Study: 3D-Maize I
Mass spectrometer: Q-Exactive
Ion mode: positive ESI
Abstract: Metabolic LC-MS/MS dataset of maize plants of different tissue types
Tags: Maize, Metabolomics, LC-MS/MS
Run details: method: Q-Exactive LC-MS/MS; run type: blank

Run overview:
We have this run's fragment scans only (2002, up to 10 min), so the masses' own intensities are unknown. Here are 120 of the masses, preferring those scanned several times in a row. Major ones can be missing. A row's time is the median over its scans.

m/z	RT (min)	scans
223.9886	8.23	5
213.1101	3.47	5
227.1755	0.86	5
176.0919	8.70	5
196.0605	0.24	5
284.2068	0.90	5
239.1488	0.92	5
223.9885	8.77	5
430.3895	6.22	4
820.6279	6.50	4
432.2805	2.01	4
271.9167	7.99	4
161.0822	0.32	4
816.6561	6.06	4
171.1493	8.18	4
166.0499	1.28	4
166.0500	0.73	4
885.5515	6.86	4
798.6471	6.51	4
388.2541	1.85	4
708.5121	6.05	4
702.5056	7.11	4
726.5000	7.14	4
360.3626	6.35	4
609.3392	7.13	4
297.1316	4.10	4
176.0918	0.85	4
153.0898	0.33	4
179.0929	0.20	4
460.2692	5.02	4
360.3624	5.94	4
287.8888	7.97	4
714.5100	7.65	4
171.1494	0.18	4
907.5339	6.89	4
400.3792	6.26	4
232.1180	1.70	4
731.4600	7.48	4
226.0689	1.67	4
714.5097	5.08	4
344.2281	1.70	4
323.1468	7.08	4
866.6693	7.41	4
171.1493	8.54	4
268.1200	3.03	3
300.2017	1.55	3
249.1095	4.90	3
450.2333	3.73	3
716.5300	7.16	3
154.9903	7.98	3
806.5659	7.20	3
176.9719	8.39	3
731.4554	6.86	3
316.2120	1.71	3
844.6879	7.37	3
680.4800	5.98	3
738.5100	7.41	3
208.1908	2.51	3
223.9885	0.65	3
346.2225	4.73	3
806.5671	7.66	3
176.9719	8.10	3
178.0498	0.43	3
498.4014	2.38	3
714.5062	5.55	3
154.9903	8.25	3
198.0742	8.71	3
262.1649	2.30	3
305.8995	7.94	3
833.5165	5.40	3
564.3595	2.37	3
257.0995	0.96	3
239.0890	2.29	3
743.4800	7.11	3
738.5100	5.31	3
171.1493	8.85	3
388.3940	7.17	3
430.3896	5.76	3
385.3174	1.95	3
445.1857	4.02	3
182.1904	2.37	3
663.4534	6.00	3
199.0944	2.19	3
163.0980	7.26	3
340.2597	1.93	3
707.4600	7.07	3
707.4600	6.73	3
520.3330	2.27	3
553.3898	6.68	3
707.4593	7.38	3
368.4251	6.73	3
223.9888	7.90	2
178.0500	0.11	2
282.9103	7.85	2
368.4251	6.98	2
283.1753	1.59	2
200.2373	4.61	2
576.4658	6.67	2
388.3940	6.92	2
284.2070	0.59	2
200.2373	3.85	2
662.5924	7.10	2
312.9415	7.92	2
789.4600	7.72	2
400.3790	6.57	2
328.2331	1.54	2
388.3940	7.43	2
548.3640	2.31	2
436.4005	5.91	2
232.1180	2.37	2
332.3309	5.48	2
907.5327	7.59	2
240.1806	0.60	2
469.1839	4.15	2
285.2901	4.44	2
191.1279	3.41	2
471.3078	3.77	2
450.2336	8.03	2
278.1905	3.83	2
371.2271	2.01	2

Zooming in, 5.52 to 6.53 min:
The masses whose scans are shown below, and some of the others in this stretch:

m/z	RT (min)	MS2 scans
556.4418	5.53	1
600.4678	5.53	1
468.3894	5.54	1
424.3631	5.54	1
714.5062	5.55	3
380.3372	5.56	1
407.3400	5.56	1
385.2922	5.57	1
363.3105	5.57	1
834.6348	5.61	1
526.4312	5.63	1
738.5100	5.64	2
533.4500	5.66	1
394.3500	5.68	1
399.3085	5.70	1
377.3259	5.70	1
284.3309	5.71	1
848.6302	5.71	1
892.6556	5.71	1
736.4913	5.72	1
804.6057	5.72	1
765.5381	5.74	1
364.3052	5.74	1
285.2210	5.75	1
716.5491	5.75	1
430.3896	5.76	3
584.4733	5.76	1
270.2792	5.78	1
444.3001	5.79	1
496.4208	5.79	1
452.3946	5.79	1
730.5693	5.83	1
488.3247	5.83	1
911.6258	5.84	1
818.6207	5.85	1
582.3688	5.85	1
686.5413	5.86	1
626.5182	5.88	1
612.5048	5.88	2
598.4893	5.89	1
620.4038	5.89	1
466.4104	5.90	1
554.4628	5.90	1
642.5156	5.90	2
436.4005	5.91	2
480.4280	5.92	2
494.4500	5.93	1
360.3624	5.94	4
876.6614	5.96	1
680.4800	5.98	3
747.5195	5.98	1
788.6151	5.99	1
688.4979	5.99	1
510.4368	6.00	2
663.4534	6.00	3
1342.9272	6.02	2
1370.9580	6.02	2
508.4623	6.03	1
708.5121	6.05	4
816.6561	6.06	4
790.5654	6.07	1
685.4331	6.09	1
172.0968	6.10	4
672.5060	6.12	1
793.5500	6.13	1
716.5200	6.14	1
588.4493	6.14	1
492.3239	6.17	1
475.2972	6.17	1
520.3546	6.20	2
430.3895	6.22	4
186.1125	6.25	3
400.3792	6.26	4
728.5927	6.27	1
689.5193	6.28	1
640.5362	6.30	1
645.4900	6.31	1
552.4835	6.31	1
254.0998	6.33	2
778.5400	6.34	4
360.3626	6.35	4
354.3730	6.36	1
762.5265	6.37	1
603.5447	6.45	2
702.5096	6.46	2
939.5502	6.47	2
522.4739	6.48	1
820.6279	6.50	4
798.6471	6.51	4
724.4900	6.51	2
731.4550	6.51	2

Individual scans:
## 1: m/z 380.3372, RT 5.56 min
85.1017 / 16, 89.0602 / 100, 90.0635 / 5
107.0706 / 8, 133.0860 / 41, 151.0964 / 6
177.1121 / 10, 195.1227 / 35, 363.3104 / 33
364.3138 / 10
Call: [M+NH4]+ of C20H42O5; probably 3,6,9,12-Tetraoxatetracosan-1-ol, CCCCCCCCCCCCOCCOCCOCCOCCO or a near isomer. Confidence 0.82. Likely class: Organooxygen compounds.
Peaks:
  151.0964 C6H15O4+
  107.0706 C4H11O3+
  85.1017 C6H13+

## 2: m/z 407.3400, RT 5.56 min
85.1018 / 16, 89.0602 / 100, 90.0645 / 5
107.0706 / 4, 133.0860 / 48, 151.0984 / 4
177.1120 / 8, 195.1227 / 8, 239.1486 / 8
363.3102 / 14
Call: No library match. Formula: undetermined. Small ions: 89.0602 C4H9O2+, 85.1018 C6H13+. Possible markers: 89.0602 (polyethylene glycol unit).

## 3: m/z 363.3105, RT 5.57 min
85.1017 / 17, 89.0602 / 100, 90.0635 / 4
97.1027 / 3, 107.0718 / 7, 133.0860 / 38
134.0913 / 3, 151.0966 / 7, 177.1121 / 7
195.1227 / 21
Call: Elutes with scan 1, and the two masses fit one molecule, C20H42O5, as [M+NH4]+ there and [M+H]+ here. [M+H]+ of C20H42O5; a weak lead is 3,6,9,12-Tetraoxatetracosan-1-ol, CCCCCCCCCCCCOCCOCCOCCOCCO or something close to it. Another ion of the same compound would help confirm this. Confidence 0.53.
Peaks:
  195.1227 C8H19O5+
  151.0966 C6H15O4+
  107.0718 C4H11O3+
  85.1017 C6H13+

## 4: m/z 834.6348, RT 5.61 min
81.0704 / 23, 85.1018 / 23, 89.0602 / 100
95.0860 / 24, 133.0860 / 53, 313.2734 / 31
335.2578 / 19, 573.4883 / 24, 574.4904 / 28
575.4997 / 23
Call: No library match. Formula: undetermined. Small ions: 95.0860 C7H11+, 89.0602 C4H9O2+, 85.1018 C6H13+, 81.0704 C6H9+. Possible markers: 89.0602 (polyethylene glycol unit).

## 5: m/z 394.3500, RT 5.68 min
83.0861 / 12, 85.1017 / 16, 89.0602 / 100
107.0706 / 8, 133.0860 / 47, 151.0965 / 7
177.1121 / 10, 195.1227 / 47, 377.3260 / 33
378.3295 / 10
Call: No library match. Formula: undetermined. Precursor loses NH3 to 377.3260. Small ions: 107.0706 C4H11O3+, 89.0602 C4H9O2+, 85.1017 C6H13+, 83.0861 C6H11+. Possible markers: 89.0602 (polyethylene glycol unit).

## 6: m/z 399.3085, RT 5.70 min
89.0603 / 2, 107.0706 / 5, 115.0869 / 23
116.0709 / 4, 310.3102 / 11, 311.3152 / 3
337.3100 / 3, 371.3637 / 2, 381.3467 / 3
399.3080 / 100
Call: Ion formula C21H44NaO5+; adduct and structure open. Another ion of the same compound would help confirm this.

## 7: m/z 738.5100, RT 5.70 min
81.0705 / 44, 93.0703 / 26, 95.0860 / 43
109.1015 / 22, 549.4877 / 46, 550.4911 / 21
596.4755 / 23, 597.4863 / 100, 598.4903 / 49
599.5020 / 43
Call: Ion formula C41H73NO8P+; adduct and structure open. Confidence 0.99. Likely class: Glycerophospholipids.
Peaks:
  109.1015 C8H13+
  95.0860 C7H11+
  93.0703 C7H9+
  81.0705 C6H9+

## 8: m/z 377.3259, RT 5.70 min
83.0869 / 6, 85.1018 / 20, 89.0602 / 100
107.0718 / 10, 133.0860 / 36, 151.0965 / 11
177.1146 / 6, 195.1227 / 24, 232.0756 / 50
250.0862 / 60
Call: Best ion formula, uncertain: C21H45O5+. Another ion of the same compound would help confirm this. Confidence 0.67.
Peaks:
  151.0965 C6H15O4+
  107.0718 C4H11O3+
  85.1018 C6H13+
  83.0869 C6H11+

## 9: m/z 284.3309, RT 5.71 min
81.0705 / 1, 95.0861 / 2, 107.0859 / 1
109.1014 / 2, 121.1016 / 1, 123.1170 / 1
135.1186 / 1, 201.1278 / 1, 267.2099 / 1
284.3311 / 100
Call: Best ion formula, uncertain: C19H42N+. This scan alone may not settle the call.

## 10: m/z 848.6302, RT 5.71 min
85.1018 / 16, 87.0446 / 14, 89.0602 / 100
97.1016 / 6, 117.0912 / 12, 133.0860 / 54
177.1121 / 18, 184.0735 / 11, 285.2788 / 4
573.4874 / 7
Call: Likely formula C42H86O15 ([M+NH4]+, ion C42H90NO15+). Confidence 0.77. Likely class: Organooxygen compounds.
Peaks:
  177.1121 C8H17O4+
  133.0860 C6H13O3+
  117.0912 C6H13O2+
  97.1016 C7H13+
  89.0602 C4H9O2+
  87.0446 C4H7O2+
  85.1018 C6H13+
Candidates for C42H86O15 [M+NH4]+, with the chance of each:
  CCCCCCCCCCCCCCOCCOCCOCCOCCOCCOCCOCCOCCOCCOCCOCCOCCOCCOCCO: 0.47
  other: 0.53

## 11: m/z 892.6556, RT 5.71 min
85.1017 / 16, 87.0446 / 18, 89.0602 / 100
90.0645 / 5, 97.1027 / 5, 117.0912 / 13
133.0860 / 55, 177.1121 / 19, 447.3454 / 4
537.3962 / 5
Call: [M+NH4]+ of C44H90O16; a weak lead is CCCCCCCCCCCCCCOCCOCCOCCOCCOCCOCCOCCOCCOCCOCCOCCOCCOCCOCCOCCO or something close to it. Confidence 0.52.
Peaks:
  177.1121 C8H17O4+
  133.0860 C6H13O3+
  117.0912 C6H13O2+
  89.0602 C4H9O2+
  87.0446 C4H7O2+
  85.1017 C6H13+
Candidates for C44H90O16 [M+NH4]+, with the chance of each:
  CCCCCCCCCCCCCCOCCOCCOCCOCCOCCOCCOCCOCCOCCOCCOCCOCCOCCOCCOCCO: 0.33
  other: 0.67

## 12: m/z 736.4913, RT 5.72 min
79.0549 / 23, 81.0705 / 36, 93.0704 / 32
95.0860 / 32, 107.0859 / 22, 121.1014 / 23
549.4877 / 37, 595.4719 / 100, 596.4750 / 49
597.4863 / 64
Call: Likely the lipid PE 34:3 (C39H72NO8P, [M+Na]+). Another ion of the same compound would help confirm this. Confidence 0.83.
Peaks:
  595.4719 C37H64NaO4+
  549.4877 C33H66NaO4+
  121.1014 C9H13+
  107.0859 C8H11+
  95.0860 C7H11+
  93.0704 C7H9+
  81.0705 C6H9+
  79.0549 C6H7+

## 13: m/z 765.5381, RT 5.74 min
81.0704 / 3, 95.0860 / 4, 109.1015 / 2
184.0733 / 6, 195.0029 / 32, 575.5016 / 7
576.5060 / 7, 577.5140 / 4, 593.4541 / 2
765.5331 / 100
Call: Best ion formula, uncertain: C38H78NaO13+. Another ion of the same compound would help confirm this.

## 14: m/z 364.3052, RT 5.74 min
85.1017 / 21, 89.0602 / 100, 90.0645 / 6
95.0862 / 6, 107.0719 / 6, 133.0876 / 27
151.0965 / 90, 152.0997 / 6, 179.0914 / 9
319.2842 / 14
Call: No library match. Formula: undetermined. Precursor loses CH3NO to 319.2842. Small ions: 95.0862 C7H11+, 89.0602 C4H9O2+, 85.1017 C6H13+. Possible markers: 89.0602 (polyethylene glycol unit).

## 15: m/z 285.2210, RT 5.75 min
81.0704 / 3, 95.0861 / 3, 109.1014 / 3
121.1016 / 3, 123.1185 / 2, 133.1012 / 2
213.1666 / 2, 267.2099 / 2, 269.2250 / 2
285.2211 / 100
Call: Ion formula C20H29O+; adduct and structure open. This scan alone may not settle the call.

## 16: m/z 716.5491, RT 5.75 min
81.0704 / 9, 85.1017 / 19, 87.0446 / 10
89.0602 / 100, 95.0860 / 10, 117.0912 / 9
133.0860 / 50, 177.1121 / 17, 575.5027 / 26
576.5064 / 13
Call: [M+NH4]+ of C36H74O12; a weak lead is CCCCCCCCCCCCCCOCCOCCOCCOCCOCCOCCOCCOCCOCCOCCOCCO or something close to it. Confidence 0.52.
Peaks:
  177.1121 C8H17O4+
  133.0860 C6H13O3+
  117.0912 C6H13O2+
  95.0860 C7H11+
  89.0602 C4H9O2+
  87.0446 C4H7O2+
  85.1017 C6H13+
  81.0704 C6H9+

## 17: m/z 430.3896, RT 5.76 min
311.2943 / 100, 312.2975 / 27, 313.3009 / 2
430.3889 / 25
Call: Best ion formula, uncertain: C25H52NO4+. Another ion of the same compound would help confirm this.

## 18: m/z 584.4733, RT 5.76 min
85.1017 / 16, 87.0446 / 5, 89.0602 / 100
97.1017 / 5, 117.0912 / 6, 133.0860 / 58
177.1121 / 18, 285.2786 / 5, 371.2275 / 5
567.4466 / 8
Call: [M+NH4]+ of C30H62O9; a weak lead is CCCCCCCCCCCCCCOCCOCCOCCOCCOCCOCCOCCOCCO or something close to it. Confidence 0.65. Likely class: Organooxygen compounds.
Peaks:
  177.1121 C8H17O4+
  133.0860 C6H13O3+
  117.0912 C6H13O2+
  97.1017 C7H13+
  89.0602 C4H9O2+
  87.0446 C4H7O2+
  85.1017 C6H13+

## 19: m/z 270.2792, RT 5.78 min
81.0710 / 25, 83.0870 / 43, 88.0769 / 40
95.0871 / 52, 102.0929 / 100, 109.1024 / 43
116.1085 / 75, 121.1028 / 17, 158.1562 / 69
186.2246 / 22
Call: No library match. Formula: undetermined. Small ions: 88.0769 C4H10NO+.

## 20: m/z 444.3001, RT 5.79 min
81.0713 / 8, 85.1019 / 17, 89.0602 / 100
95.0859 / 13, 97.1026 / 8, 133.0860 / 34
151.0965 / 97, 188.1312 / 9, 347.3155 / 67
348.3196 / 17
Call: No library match. Formula: undetermined. Small ions: 95.0859 C7H11+, 89.0602 C4H9O2+, 85.1019 C6H13+. Possible markers: 89.0602 (polyethylene glycol unit).

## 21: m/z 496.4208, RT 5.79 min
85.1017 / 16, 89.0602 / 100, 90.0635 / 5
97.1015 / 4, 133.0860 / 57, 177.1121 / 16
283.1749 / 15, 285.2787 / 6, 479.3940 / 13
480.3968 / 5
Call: [M+NH4]+ of C26H54O7; a weak lead is 3,6,9,12,15,18-Hexaoxadotriacontan-1-ol, CCCCCCCCCCCCCCOCCOCCOCCOCCOCCOCCO or something close to it. Confidence 0.59. Likely class: Organooxygen compounds.
Peaks:
  97.1015 C7H13+
  85.1017 C6H13+

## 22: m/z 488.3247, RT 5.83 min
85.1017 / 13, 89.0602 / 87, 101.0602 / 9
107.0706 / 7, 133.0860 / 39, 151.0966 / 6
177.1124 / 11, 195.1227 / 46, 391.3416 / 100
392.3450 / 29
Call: Ion formula C22H50NO8S+; adduct and structure open.

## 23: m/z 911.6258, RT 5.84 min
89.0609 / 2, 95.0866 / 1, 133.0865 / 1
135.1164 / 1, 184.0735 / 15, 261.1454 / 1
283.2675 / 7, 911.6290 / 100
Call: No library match. Formula: undetermined. Small ions: 133.0865 C6H13O3+, 95.0866 C7H11+, 89.0609 C4H9O2+.

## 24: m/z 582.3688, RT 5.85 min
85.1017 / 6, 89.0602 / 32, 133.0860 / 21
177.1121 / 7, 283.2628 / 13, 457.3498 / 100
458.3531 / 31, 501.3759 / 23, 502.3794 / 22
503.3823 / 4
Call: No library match. Formula: undetermined. Small ions: 89.0602 C4H9O2+, 85.1017 C6H13+. Possible markers: 89.0602 (polyethylene glycol unit).

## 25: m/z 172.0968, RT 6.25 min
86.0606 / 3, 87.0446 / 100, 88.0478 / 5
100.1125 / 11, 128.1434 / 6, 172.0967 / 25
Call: Ion formula C8H14NO3+; adduct and structure open. Confidence 0.99.
Peaks:
  172.0967 C8H14NO3+ (precursor)
  100.1125 C6H14N+ (C2O3 lost)
  87.0446 C4H7O2+ (C4H7NO lost)

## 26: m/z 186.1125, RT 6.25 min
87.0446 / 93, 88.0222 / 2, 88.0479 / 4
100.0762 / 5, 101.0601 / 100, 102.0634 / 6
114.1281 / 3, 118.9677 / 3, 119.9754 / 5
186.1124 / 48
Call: Ion formula C9H16NO3+; adduct and structure open. Confidence 0.99.
Peaks:
  186.1124 C9H16NO3+ (precursor)
  101.0601 C5H9O2+ (C4H7NO lost)
  100.0762 C5H10NO+ (C4H6O2 lost)
  87.0446 C4H7O2+ (C5H9NO lost)

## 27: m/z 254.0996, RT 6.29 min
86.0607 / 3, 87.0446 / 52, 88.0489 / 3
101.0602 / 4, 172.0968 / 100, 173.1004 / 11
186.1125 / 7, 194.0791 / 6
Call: Likely formula C10H17NO5 ([M+Na]+, ion C10H17NNaO5+). Confidence 0.91. Likely class: Carboxylic acids and derivatives. Another ion of the same compound would help confirm this.
Peaks:
  194.0791 C8H13NNaO3+ (C2H4O2 lost)
  186.1125 C9H16NO3+ (CHNaO2 lost)
  172.0968 C8H14NO3+ (C2H3NaO2 lost)
  101.0602 C5H9O2+
  87.0446 C4H7O2+

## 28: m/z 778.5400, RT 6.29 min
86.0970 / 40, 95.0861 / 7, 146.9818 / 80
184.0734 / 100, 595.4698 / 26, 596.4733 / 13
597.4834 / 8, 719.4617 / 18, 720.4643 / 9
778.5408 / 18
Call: Ion formula C42H78NNaO8P+; adduct and structure open. Confidence 0.97. Likely class: Glycerophospholipids.
Peaks:
  778.5408 C42H78NNaO8P+ (precursor)
  146.9818 C2H5NaO4P+
  95.0861 C7H11+
  86.0970 C5H12N+

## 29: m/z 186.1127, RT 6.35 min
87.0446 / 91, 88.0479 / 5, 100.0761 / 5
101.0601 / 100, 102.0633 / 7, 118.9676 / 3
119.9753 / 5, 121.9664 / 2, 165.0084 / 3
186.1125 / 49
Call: Ion formula C9H16NO3+; adduct and structure open. Confidence 0.99.
Peaks:
  186.1125 C9H16NO3+ (precursor)
  101.0601 C5H9O2+ (C4H7NO lost)
  100.0761 C5H10NO+ (C4H6O2 lost)
  87.0446 C4H7O2+ (C5H9NO lost)

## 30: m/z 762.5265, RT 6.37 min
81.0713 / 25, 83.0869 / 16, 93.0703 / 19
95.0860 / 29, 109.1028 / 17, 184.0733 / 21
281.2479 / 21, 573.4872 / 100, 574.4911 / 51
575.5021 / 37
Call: [M+NH4]+ of PG 34:3, C40H73O10P (rule-based lipid annotation).
Peaks:
  281.2479 C18H33O2+
  95.0860 C7H11+
  93.0703 C7H9+
  83.0869 C6H11+
  81.0713 C6H9+

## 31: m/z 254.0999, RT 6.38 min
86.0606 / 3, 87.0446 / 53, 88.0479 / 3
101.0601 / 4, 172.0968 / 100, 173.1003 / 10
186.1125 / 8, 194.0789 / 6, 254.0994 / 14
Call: Likely formula C10H17NO5 ([M+Na]+, ion C10H17NNaO5+). Confidence 0.91. Likely class: Carboxylic acids and derivatives. Another ion of the same compound would help confirm this.
Peaks:
  254.0994 C10H17NNaO5+ (precursor)
  194.0789 C8H13NNaO3+ (C2H4O2 lost)
  186.1125 C9H16NO3+ (CHNaO2 lost)
  172.0968 C8H14NO3+ (C2H3NaO2 lost)
  101.0601 C5H9O2+
  87.0446 C4H7O2+

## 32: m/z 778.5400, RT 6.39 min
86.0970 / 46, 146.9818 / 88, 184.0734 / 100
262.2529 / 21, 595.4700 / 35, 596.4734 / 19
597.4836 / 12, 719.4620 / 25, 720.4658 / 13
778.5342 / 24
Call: Ion formula C42H78NNaO8P+; adduct and structure open. Confidence 0.97. Likely class: Glycerophospholipids.
Peaks:
  778.5342 C42H78NNaO8P+ (precursor)
  262.2529 C16H33NNa+
  146.9818 C2H5NaO4P+
  86.0970 C5H12N+

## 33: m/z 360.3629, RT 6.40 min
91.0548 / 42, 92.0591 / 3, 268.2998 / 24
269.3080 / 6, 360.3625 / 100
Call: Cetalkonium, CCCCCCCCCCCCCCCC[N+](C)(C)Cc1ccccc1 or a close isomer (C25H46N, [M]+). Confidence 0.97. Likely class: Benzene and substituted derivatives.
Peaks:
  360.3625 C25H46N+ (precursor)
  91.0548 C7H7+

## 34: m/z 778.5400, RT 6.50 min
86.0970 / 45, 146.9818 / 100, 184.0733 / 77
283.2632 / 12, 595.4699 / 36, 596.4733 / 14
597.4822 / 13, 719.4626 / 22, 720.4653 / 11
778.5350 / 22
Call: Likely formula C42H78NO8P ([M+Na]+, ion C42H78NNaO8P+). Confidence 0.95. Likely class: Glycerophospholipids.
Peaks:
  778.5350 C42H78NNaO8P+ (precursor)
  719.4626 C39H69NaO8P+ (C3H9N lost)
  146.9818 C2H5NaO4P+
  86.0970 C5H12N+

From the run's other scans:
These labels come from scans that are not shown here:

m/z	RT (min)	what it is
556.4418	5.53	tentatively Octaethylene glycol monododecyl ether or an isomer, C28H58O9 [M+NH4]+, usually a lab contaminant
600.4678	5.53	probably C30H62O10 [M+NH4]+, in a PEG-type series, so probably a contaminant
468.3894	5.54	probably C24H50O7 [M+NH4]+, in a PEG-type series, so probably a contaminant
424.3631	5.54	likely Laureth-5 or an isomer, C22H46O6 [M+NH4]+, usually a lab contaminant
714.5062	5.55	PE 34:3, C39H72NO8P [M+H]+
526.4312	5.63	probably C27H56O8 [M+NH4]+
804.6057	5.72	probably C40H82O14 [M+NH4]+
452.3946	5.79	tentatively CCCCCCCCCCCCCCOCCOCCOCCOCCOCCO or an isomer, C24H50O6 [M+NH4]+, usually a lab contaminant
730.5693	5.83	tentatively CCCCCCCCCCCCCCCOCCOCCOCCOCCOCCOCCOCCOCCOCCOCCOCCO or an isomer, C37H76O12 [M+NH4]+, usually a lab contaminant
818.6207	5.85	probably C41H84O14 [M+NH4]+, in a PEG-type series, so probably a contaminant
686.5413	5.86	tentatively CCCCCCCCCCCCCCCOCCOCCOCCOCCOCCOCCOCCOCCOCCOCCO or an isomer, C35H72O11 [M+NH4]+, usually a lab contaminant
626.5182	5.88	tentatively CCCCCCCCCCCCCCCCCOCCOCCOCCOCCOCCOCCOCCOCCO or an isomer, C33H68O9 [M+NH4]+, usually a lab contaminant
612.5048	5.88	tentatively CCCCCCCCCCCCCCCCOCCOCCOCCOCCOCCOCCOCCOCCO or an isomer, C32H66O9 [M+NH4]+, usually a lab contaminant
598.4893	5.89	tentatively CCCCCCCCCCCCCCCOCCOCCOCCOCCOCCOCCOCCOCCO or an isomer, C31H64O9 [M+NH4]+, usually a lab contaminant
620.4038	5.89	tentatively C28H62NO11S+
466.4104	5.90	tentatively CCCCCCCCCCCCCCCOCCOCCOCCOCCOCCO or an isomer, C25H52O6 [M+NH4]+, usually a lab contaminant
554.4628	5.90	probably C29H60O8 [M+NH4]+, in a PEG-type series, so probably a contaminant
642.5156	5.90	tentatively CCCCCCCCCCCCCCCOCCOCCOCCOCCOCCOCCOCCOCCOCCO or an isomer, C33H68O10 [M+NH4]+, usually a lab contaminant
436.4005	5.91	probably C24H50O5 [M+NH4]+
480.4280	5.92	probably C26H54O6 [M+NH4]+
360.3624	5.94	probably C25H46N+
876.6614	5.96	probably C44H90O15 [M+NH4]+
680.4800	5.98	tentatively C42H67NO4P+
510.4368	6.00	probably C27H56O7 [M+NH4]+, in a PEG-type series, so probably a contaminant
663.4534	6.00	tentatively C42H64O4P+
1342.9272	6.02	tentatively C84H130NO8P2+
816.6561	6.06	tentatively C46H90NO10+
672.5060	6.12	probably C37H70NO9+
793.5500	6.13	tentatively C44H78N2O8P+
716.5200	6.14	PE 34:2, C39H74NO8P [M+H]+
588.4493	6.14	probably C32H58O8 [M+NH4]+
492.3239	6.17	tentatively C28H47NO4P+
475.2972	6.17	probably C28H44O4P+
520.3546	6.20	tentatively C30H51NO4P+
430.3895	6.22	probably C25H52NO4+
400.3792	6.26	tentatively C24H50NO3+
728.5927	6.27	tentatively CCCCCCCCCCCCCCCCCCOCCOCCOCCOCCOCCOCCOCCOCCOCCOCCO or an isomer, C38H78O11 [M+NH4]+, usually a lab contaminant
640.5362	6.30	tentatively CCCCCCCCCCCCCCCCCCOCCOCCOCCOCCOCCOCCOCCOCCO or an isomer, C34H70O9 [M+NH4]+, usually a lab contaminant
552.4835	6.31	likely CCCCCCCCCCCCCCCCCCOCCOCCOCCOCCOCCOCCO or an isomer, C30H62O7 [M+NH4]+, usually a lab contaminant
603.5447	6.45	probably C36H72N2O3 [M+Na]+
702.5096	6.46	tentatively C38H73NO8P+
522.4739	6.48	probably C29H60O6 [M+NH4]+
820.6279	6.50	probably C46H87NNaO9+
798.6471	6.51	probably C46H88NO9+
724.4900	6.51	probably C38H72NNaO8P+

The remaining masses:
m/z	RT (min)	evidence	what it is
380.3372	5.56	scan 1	likely 3,6,9,12-Tetraoxatetracosan-1-ol or an isomer, C20H42O5 [M+NH4]+, usually a lab contaminant
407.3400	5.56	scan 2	not assigned
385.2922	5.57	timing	probably [M+Na]+ of the molecule that gives 380.3372 (likely 3,6,9,12-Tetraoxatetracosan-1-ol or an isomer), usually a lab contaminant
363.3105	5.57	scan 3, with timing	probably [M+H]+ of the molecule that gives 380.3372 (likely 3,6,9,12-Tetraoxatetracosan-1-ol or an isomer), usually a lab contaminant
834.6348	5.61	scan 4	not assigned
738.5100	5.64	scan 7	C41H73NO8P+
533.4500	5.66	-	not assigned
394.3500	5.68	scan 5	not assigned
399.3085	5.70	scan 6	probably C21H44NaO5+
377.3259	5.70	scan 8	tentatively C21H45O5+
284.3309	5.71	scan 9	tentatively C19H42N+
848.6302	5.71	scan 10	probably C42H86O15 [M+NH4]+
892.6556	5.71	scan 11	tentatively CCCCCCCCCCCCCCOCCOCCOCCOCCOCCOCCOCCOCCOCCOCCOCCOCCOCCOCCOCCO or an isomer, C44H90O16 [M+NH4]+, usually a lab contaminant
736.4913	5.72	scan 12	likely PE 34:3, C39H72NO8P [M+Na]+
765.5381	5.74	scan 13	tentatively C38H78NaO13+
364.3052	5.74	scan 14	not assigned
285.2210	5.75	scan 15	probably C20H29O+
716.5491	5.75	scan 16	tentatively CCCCCCCCCCCCCCOCCOCCOCCOCCOCCOCCOCCOCCOCCOCCOCCO or an isomer, C36H74O12 [M+NH4]+, usually a lab contaminant
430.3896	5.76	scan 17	tentatively C25H52NO4+
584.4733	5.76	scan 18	tentatively CCCCCCCCCCCCCCOCCOCCOCCOCCOCCOCCOCCOCCO or an isomer, C30H62O9 [M+NH4]+, usually a lab contaminant
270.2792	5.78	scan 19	not assigned
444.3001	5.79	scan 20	not assigned
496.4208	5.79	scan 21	tentatively 3,6,9,12,15,18-Hexaoxadotriacontan-1-ol or an isomer, C26H54O7 [M+NH4]+, usually a lab contaminant
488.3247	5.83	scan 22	probably C22H50NO8S+
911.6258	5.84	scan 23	not assigned
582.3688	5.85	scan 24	not assigned
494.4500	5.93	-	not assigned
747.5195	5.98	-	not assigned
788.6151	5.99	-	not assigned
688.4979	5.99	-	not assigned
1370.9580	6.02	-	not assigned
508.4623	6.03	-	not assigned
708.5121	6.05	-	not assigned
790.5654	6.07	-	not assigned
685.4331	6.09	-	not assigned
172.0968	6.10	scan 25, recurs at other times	C8H14NO3+ (perhaps background, or a peak's tail)
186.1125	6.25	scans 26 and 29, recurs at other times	C9H16NO3+ (perhaps background, or a peak's tail)
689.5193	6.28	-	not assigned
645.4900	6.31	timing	probably [M+Na]+ of the molecule that gives 640.5362 (tentatively CCCCCCCCCCCCCCCCCCOCCOCCOCCOCCOCCOCCOCCOCCO or an isomer), usually a lab contaminant
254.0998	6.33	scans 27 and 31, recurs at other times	probably C10H17NO5 [M+Na]+ (perhaps background, or a peak's tail)
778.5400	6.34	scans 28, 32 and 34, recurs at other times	probably C42H78NO8P [M+Na]+ (perhaps background, or a peak's tail)
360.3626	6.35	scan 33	Cetalkonium or an isomer, C25H46N [M]+, usually a lab contaminant
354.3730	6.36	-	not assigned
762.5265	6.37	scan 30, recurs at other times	PG 34:3 or its isomer BMP, C40H73O10P [M+NH4]+ (perhaps background, or a peak's tail)
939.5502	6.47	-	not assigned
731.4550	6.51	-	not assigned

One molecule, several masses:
- At 5.56 min, 3 masses probably come from one molecule, likely 3,6,9,12-Tetraoxatetracosan-1-ol or an isomer (C20H42O5), usually a lab contaminant: 380.3372 [M+NH4]+, 363.3105 [M+H]+ and 385.2922 [M+Na]+.
- At 6.30 min, 2 masses probably come from one molecule, tentatively CCCCCCCCCCCCCCCCCCOCCOCCOCCOCCOCCOCCOCCOCCO or an isomer (C34H70O9), usually a lab contaminant: 640.5362 [M+NH4]+ and 645.4900 [M+Na]+.